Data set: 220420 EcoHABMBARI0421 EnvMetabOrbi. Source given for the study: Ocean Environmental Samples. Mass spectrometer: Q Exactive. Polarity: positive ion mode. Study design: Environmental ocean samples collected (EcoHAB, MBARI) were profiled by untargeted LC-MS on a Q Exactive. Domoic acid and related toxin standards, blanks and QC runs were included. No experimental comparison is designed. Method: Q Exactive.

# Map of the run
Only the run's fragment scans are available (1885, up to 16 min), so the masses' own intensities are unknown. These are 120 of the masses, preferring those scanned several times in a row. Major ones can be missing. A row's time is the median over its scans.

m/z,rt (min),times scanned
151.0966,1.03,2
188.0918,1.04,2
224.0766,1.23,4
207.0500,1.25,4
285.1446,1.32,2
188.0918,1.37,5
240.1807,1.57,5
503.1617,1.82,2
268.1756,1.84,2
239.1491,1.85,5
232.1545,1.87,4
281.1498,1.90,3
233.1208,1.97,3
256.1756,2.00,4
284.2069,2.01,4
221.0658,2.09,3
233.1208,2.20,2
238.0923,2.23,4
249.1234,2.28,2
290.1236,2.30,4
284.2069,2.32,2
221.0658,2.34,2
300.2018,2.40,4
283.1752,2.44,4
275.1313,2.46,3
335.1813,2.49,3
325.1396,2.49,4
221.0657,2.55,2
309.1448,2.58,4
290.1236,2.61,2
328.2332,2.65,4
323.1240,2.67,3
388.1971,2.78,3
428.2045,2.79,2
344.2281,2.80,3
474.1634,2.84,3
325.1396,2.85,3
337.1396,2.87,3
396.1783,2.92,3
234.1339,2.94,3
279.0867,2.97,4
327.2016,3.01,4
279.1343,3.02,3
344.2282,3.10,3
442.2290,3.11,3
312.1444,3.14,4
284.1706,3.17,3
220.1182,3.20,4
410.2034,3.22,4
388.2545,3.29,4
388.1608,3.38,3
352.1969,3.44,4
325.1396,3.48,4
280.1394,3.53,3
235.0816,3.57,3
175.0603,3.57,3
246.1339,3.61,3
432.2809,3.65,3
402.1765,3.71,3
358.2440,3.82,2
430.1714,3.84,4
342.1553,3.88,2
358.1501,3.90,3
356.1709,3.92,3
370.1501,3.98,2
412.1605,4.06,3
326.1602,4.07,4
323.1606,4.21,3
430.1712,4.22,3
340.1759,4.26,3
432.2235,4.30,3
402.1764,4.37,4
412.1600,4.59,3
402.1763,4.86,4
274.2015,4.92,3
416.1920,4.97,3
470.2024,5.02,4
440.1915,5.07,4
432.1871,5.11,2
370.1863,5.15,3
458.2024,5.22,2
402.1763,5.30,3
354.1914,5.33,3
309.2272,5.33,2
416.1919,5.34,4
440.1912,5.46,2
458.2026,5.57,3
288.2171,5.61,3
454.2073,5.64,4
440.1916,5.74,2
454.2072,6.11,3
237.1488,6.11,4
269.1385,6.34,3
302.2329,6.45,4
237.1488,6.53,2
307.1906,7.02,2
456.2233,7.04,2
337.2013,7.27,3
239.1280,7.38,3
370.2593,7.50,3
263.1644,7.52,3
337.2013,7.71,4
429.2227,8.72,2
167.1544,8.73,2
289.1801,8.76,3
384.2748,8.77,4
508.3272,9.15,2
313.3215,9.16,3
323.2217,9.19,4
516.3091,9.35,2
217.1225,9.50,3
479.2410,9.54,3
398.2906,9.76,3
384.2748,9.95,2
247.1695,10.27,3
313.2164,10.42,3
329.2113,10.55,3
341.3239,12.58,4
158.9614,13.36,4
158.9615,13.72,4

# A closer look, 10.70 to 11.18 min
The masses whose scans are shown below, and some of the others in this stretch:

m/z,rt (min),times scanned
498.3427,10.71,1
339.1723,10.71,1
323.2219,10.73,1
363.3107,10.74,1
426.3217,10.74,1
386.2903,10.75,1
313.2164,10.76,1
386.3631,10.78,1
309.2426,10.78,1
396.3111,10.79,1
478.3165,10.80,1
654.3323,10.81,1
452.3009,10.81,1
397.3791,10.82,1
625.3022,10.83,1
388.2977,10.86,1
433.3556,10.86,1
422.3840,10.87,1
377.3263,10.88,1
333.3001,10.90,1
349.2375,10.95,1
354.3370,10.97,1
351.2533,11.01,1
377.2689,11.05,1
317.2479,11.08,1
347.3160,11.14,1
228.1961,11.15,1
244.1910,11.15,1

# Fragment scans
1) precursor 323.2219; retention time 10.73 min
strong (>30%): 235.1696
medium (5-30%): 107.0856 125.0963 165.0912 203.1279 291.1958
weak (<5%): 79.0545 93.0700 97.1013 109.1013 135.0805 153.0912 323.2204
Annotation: C19H31O4+; most likely C19H30O4 as [M+H]+. No structure assigned. Estimated probability 0.87.
Fragment ions:
  97.1013: C7H13+
  107.0856: C8H11+
  125.0963: C8H13O+
  165.0912: C10H13O2+
  203.1279: C10H19O4+
  235.1696: C15H23O2+
  291.1958: C18H27O3+
  323.2204: C19H31O4+ precursor

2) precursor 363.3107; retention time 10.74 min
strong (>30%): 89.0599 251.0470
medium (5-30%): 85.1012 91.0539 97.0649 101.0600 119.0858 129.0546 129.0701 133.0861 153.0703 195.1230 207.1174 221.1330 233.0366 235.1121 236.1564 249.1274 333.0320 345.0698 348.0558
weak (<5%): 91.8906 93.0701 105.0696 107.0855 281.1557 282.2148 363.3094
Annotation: Ion formula C20H43O5+; adduct and structure open.

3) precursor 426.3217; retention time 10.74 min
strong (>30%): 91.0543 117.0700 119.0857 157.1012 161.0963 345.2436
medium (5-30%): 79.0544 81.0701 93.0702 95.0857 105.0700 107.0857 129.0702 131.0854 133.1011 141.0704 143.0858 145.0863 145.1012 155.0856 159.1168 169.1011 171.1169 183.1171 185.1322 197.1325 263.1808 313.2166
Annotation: C24H44NO5+; most likely C24H40O5 as [M+NH4]+. No structure assigned. Estimated probability 0.99.
Fragment ions:
  79.0544: C6H7+
  81.0701: C6H9+
  91.0543: C7H7+
  93.0702: C7H9+
  95.0857: C7H11+
  105.0700: C8H9+
  107.0857: C8H11+
  117.0700: C9H9+
  119.0857: C9H11+
  129.0702: C10H9+
  131.0854: C10H11+
  133.1011: C10H13+
  141.0704: C11H9+
  143.0858: C11H11+
  145.0863: C7H13O3+
  145.1012: C11H13+
  155.0856: C12H11+
  157.1012: C12H13+
  159.1168: C12H15+
  161.0963: C11H13O+
  169.1011: C13H13+
  171.1169: C13H15+
  183.1171: C14H15+
  185.1322: C14H17+
  197.1325: C15H17+
  313.2166: C21H29O2+
  345.2436: C22H33O3+

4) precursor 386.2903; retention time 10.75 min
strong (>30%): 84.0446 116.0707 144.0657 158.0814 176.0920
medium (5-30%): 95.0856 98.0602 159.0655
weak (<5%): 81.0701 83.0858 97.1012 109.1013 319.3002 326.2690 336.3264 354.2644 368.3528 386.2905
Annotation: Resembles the [M+H]+ spectrum of aminoadipic-acid-C14:0 (CCCCCCCCCCCCCC(=O)NC(CCCC(=O)O)C(=O)O, m/z 372.2744); the precursor differs by +CH2. That gives C21H39NO5 ([M+H]+). Likely change: one more CH2 (methylated form or homolog).
Fragment ions:
  81.0701: C6H9+
  83.0858: C6H11+
  84.0446: C4H6NO+
  95.0856: C7H11+
  97.1012: C7H13+
  98.0602: C5H8NO+
  109.1013: C8H13+
  116.0707: C5H10NO2+
  144.0657: C6H10NO3+
  158.0814: C7H12NO3+
  159.0655: C7H11O4+
  176.0920: C7H14NO4+
  326.2690: C19H36NO3+
  354.2644: C20H36NO4+
  386.2905: C21H40NO5+ precursor

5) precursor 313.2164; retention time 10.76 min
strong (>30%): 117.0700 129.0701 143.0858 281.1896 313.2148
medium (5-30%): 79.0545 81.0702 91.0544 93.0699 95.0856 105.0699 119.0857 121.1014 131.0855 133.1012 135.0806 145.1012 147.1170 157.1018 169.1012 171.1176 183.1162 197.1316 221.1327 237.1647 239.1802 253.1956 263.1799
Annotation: Ion formula C21H29O2+; adduct and structure open. Estimated probability 1.00.
Fragment ions:
  79.0545: C6H7+
  81.0702: C6H9+
  91.0544: C7H7+
  93.0699: C7H9+
  95.0856: C7H11+
  105.0699: C8H9+
  117.0700: C9H9+
  119.0857: C9H11+
  121.1014: C9H13+
  129.0701: C10H9+
  131.0855: C10H11+
  133.1012: C10H13+
  135.0806: C9H11O+
  143.0858: C11H11+
  145.1012: C11H13+
  147.1170: C11H15+
  157.1018: C12H13+
  169.1012: C13H13+
  171.1176: C13H15+
  183.1162: C14H15+
  237.1647: C18H21+
  239.1802: C18H23+
  253.1956: C19H25+
  263.1799: C20H23+
  281.1896: C20H25O+
  313.2148: C21H29O2+ precursor

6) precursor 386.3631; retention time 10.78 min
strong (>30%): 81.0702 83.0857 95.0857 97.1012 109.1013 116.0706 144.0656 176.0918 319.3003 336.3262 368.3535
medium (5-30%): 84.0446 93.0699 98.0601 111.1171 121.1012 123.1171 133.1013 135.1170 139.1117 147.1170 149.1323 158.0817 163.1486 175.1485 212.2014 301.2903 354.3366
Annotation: C23H48NO3+; most likely C23H47NO3 as [M+H]+. No structure assigned. Estimated probability 0.85. Likely class: Fatty Acyls.
Fragment ions:
  81.0702: C6H9+
  83.0857: C6H11+
  84.0446: C4H6NO+
  93.0699: C7H9+
  95.0857: C7H11+
  97.1012: C7H13+
  98.0601: C5H8NO+
  109.1013: C8H13+
  111.1171: C8H15+
  116.0706: C5H10NO2+
  121.1012: C9H13+
  123.1171: C9H15+
  133.1013: C10H13+
  135.1170: C10H15+
  139.1117: C9H15O+
  147.1170: C11H15+
  149.1323: C11H17+
  163.1486: C12H19+
  175.1485: C13H19+
  212.2014: C13H26NO+
  301.2903: C22H37+
  319.3003: C22H39O+
  336.3262: C22H42NO+
  354.3366: C22H44NO2+
  368.3535: C23H46NO2+

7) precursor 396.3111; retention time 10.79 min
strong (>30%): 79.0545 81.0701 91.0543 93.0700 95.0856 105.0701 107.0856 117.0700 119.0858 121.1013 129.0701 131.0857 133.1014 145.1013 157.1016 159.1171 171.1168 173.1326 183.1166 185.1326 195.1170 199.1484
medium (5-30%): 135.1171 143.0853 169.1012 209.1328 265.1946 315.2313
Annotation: Ion formula C23H42NO4+; adduct and structure open. Estimated probability 0.99.
Fragment ions:
  79.0545: C6H7+
  81.0701: C6H9+
  91.0543: C7H7+
  93.0700: C7H9+
  95.0856: C7H11+
  105.0701: C8H9+
  107.0856: C8H11+
  117.0700: C9H9+
  119.0858: C9H11+
  121.1013: C9H13+
  129.0701: C10H9+
  131.0857: C10H11+
  133.1014: C10H13+
  135.1171: C10H15+
  143.0853: C11H11+
  145.1013: C11H13+
  157.1016: C12H13+
  159.1171: C12H15+
  169.1012: C13H13+
  171.1168: C13H15+
  173.1326: C13H17+
  183.1166: C14H15+
  185.1326: C14H17+
  195.1170: C15H15+
  199.1484: C15H19+
  209.1328: C16H17+
  265.1946: C20H25+
  315.2313: C21H31O2+

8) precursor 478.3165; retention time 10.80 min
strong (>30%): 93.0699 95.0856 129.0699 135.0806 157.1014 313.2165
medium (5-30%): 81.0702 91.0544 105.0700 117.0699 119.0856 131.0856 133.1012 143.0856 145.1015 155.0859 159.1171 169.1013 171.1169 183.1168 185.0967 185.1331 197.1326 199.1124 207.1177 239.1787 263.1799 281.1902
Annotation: C27H44NO6+; most likely C27H40O6 as [M+NH4]+. No structure assigned. Estimated probability 0.99.
Fragment ions:
  81.0702: C6H9+
  91.0544: C7H7+
  93.0699: C7H9+
  95.0856: C7H11+
  105.0700: C8H9+
  117.0699: C9H9+
  119.0856: C9H11+
  129.0699: C10H9+
  131.0856: C10H11+
  133.1012: C10H13+
  135.0806: C9H11O+
  143.0856: C11H11+
  145.1015: C11H13+
  155.0859: C12H11+
  157.1014: C12H13+
  159.1171: C12H15+
  169.1013: C13H13+
  171.1169: C13H15+
  183.1168: C14H15+
  185.0967: C13H13O+
  185.1331: C14H17+
  197.1326: C15H17+
  199.1124: C14H15O+
  207.1177: C16H15+
  239.1787: C18H23+
  313.2165: C21H29O2+

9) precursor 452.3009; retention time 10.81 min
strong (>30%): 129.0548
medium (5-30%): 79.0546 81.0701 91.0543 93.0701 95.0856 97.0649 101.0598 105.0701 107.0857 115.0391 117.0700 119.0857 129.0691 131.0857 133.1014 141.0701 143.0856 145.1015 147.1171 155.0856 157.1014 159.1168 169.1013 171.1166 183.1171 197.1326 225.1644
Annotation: Best ion formula, uncertain: C25H42NO6+. Estimated probability 0.79.
Fragment ions:
  79.0546: C6H7+
  81.0701: C6H9+
  91.0543: C7H7+
  93.0701: C7H9+
  95.0856: C7H11+
  97.0649: C6H9O+
  101.0598: C5H9O2+
  105.0701: C8H9+
  107.0857: C8H11+
  115.0391: C5H7O3+
  117.0700: C9H9+
  119.0857: C9H11+
  129.0548: C6H9O3+
  129.0691: C10H9+
  131.0857: C10H11+
  133.1014: C10H13+
  141.0701: C11H9+
  143.0856: C11H11+
  145.1015: C11H13+
  147.1171: C11H15+
  155.0856: C12H11+
  157.1014: C12H13+
  159.1168: C12H15+
  169.1013: C13H13+
  171.1166: C13H15+
  183.1171: C14H15+
  197.1326: C15H17+
  225.1644: C17H21+

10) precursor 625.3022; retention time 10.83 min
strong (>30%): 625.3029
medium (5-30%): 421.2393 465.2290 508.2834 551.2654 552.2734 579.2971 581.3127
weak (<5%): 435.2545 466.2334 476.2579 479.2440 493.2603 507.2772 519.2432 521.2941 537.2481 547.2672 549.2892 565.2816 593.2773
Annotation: C36H41N4O6+; most likely C36H40N4O6 as [M+H]+. No structure assigned. Estimated probability 0.97. Likely class: Tetrapyrroles and derivatives.
Fragment ions:
  421.2393: C28H29N4+
  476.2579: C33H34NO2+
  493.2603: C31H33N4O2+
  551.2654: C33H35N4O4+
  565.2816: C34H37N4O4+
  579.2971: C35H39N4O4+
  581.3127: C35H41N4O4+
  593.2773: C35H37N4O5+
  625.3029: C36H41N4O6+ precursor
Candidates for C36H40N4O6 [M+H]+, with the chance of each:
  C=Cc1c(C)c2cc3nc(c(CC(=O)OC)c4nc(cc5[nH]c(cc1[nH]2)c(C)c5CC)C(C)=C4C(=O)O)C(CCC(=O)OC)C3C (22%)
  something else (78%)

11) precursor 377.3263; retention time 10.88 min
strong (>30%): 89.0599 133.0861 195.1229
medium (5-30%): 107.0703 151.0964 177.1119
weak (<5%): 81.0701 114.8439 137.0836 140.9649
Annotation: C21H45O5+; most likely C21H44O5 as [M+H]+. No structure assigned. Estimated probability 0.97. Likely class: Organooxygen compounds.
Fragment ions:
  107.0703: C4H11O3+
  151.0964: C6H15O4+
  195.1229: C8H19O5+
Candidates for C21H44O5 [M+H]+, with the chance of each:
  2-[2-[2-(2-tridecoxyethoxy)ethoxy]ethoxy]ethanol, CCCCCCCCCCCCCOCCOCCOCCOCCO (46%)
  2-[2-[2-[2-(11-methyldodecoxy)ethoxy]ethoxy]ethoxy]ethanol, CC(C)CCCCCCCCCCOCCOCCOCCOCCO (3%)
  something else (51%)

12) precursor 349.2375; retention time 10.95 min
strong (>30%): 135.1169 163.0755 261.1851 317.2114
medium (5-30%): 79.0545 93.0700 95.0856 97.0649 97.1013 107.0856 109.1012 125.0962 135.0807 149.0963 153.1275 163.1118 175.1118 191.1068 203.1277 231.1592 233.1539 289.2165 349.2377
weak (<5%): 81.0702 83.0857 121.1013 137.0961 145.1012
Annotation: C21H33O4+; most likely C21H32O4 as [M+H]+. No structure assigned. Estimated probability 0.90.
Fragment ions:
  79.0545: C6H7+
  81.0702: C6H9+
  93.0700: C7H9+
  95.0856: C7H11+
  97.0649: C6H9O+
  97.1013: C7H13+
  107.0856: C8H11+
  109.1012: C8H13+
  125.0962: C8H13O+
  135.0807: C9H11O+
  135.1169: C10H15+
  145.1012: C11H13+
  149.0963: C10H13O+
  153.1275: C10H17O+
  163.0755: C10H11O2+
  163.1118: C11H15O+
  175.1118: C12H15O+
  191.1068: C12H15O2+
  203.1277: C10H19O4+
  231.1592: C12H23O4+
  233.1539: C15H21O2+
  261.1851: C17H25O2+
  289.2165: C19H29O2+
  317.2114: C20H29O3+
  349.2377: C21H33O4+ precursor

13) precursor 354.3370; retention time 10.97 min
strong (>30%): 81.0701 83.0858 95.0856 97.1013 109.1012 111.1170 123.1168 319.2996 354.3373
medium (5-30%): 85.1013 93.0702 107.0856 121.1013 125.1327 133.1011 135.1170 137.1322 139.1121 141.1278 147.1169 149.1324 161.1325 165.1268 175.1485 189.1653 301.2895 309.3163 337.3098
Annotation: Ion formula C22H44NO2+; adduct and structure open. Estimated probability 0.96.
Fragment ions:
  81.0701: C6H9+
  83.0858: C6H11+
  85.1013: C6H13+
  93.0702: C7H9+
  95.0856: C7H11+
  97.1013: C7H13+
  107.0856: C8H11+
  109.1012: C8H13+
  111.1170: C8H15+
  121.1013: C9H13+
  123.1168: C9H15+
  125.1327: C9H17+
  133.1011: C10H13+
  135.1170: C10H15+
  137.1322: C10H17+
  139.1121: C9H15O+
  141.1278: C9H17O+
  147.1169: C11H15+
  149.1324: C11H17+
  161.1325: C12H17+
  165.1268: C11H17O+
  175.1485: C13H19+
  301.2895: C22H37+
  309.3163: C21H41O+
  319.2996: C22H39O+
  337.3098: C22H41O2+
  354.3373: C22H44NO2+ precursor

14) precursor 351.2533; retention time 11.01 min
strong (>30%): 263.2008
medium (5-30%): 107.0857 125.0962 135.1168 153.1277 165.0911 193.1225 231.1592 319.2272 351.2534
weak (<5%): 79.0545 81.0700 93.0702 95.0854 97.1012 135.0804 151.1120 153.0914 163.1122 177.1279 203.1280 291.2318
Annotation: Ion formula C21H35O4+; adduct and structure open. Estimated probability 0.97.
Fragment ions:
  107.0857: C8H11+
  125.0962: C8H13O+
  135.1168: C10H15+
  151.1120: C10H15O+
  153.1277: C10H17O+
  165.0911: C10H13O2+
  177.1279: C12H17O+
  193.1225: C12H17O2+
  203.1280: C10H19O4+
  231.1592: C12H23O4+
  263.2008: C17H27O2+
  319.2272: C20H31O3+
  351.2534: C21H35O4+ precursor

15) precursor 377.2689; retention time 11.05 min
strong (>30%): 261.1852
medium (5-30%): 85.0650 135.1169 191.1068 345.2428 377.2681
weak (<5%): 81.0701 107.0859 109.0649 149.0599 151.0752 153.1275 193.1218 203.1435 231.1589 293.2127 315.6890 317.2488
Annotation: Ion formula C23H37O4+; adduct and structure open. Estimated probability 0.99.
Fragment ions:
  85.0650: C5H9O+
  135.1169: C10H15+
  153.1275: C10H17O+
  191.1068: C12H15O2+
  231.1589: C12H23O4+
  261.1852: C17H25O2+
  345.2428: C22H33O3+
  377.2681: C23H37O4+ precursor

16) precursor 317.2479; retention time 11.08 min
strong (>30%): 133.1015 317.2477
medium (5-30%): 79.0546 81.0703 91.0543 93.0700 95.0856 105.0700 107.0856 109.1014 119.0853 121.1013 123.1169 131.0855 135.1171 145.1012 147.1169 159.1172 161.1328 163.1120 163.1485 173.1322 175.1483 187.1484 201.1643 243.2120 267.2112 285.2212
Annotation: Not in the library, but it fragments like FA 20:5 ethyl ester offset by -14.0157 = -CH2. So [M+H]+ of C21H32O2. Probably one CH2 fewer (demethylated form or lower homolog); the site is not known. Treat the relationship as a lead only.
Fragment ions:
  79.0546: C6H7+
  81.0703: C6H9+
  91.0543: C7H7+
  93.0700: C7H9+
  95.0856: C7H11+
  105.0700: C8H9+
  107.0856: C8H11+
  109.1014: C8H13+
  119.0853: C9H11+
  121.1013: C9H13+
  123.1169: C9H15+
  131.0855: C10H11+
  133.1015: C10H13+
  135.1171: C10H15+
  145.1012: C11H13+
  147.1169: C11H15+
  159.1172: C12H15+
  161.1328: C12H17+
  163.1120: C11H15O+
  163.1485: C12H19+
  173.1322: C13H17+
  175.1483: C13H19+
  187.1484: C14H19+
  201.1643: C15H21+
  243.2120: C18H27+
  267.2112: C20H27+
  285.2212: C20H29O+
  317.2477: C21H33O2+ precursor

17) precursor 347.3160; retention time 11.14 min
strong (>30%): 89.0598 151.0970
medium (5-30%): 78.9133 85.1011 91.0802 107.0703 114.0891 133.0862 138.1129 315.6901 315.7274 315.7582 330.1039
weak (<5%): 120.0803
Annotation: [M+H]+ of C20H42O4; a weak lead is 2-[2-(2-tetradecoxyethoxy)ethoxy]ethanol, CCCCCCCCCCCCCCOCCOCCOCCO or something close to it. Estimated probability 0.52.
Fragment ions:
  85.1011: C6H13+
  107.0703: C4H11O3+
  151.0970: C6H15O4+

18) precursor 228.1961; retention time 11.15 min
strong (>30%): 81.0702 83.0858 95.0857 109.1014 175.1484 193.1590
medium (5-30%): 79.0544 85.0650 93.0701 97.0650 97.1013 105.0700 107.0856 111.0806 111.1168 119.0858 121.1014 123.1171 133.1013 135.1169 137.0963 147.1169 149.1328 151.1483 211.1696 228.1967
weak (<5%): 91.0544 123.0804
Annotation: Ion formula C13H26NO2+; adduct and structure open. Estimated probability 1.00.
Fragment ions:
  79.0544: C6H7+
  81.0702: C6H9+
  83.0858: C6H11+
  85.0650: C5H9O+
  91.0544: C7H7+
  93.0701: C7H9+
  95.0857: C7H11+
  97.0650: C6H9O+
  97.1013: C7H13+
  105.0700: C8H9+
  107.0856: C8H11+
  109.1014: C8H13+
  111.0806: C7H11O+
  111.1168: C8H15+
  119.0858: C9H11+
  121.1014: C9H13+
  123.1171: C9H15+
  133.1013: C10H13+
  135.1169: C10H15+
  147.1169: C11H15+
  149.1328: C11H17+
  151.1483: C11H19+
  175.1484: C13H19+
  193.1590: C13H21O+
  211.1696: C13H23O2+
  228.1967: C13H26NO2+ precursor

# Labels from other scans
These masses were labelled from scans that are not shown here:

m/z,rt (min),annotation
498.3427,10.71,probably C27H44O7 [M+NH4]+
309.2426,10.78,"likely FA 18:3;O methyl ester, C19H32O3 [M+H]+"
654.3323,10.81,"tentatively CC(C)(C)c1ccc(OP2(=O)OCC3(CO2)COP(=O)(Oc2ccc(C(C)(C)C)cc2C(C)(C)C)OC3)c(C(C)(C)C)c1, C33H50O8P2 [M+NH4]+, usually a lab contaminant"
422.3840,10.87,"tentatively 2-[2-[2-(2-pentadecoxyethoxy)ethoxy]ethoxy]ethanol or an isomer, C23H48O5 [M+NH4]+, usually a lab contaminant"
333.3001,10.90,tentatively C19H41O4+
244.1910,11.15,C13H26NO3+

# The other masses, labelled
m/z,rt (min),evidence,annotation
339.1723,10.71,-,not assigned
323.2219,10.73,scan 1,probably C19H30O4 [M+H]+
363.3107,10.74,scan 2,probably C20H43O5+
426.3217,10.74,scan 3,probably C24H40O5 [M+NH4]+
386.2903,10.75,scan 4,probably C21H39NO5 [M+H]+
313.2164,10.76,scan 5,C21H29O2+
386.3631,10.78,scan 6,probably C23H47NO3 [M+H]+
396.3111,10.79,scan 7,C23H42NO4+
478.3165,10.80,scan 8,probably C27H40O6 [M+NH4]+
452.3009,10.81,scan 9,tentatively C25H42NO6+
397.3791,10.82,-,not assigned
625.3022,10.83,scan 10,probably C36H40N4O6 [M+H]+
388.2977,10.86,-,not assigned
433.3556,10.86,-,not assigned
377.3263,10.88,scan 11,probably C21H44O5 [M+H]+
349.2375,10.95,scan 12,probably C21H32O4 [M+H]+
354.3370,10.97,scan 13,C22H44NO2+
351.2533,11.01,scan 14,C21H35O4+
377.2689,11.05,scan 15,C23H37O4+
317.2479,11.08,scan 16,probably C21H32O2 [M+H]+
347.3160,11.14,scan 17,"tentatively 2-[2-(2-tetradecoxyethoxy)ethoxy]ethanol or an isomer, C20H42O4 [M+H]+, usually a lab contaminant"
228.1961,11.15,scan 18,C13H26NO2+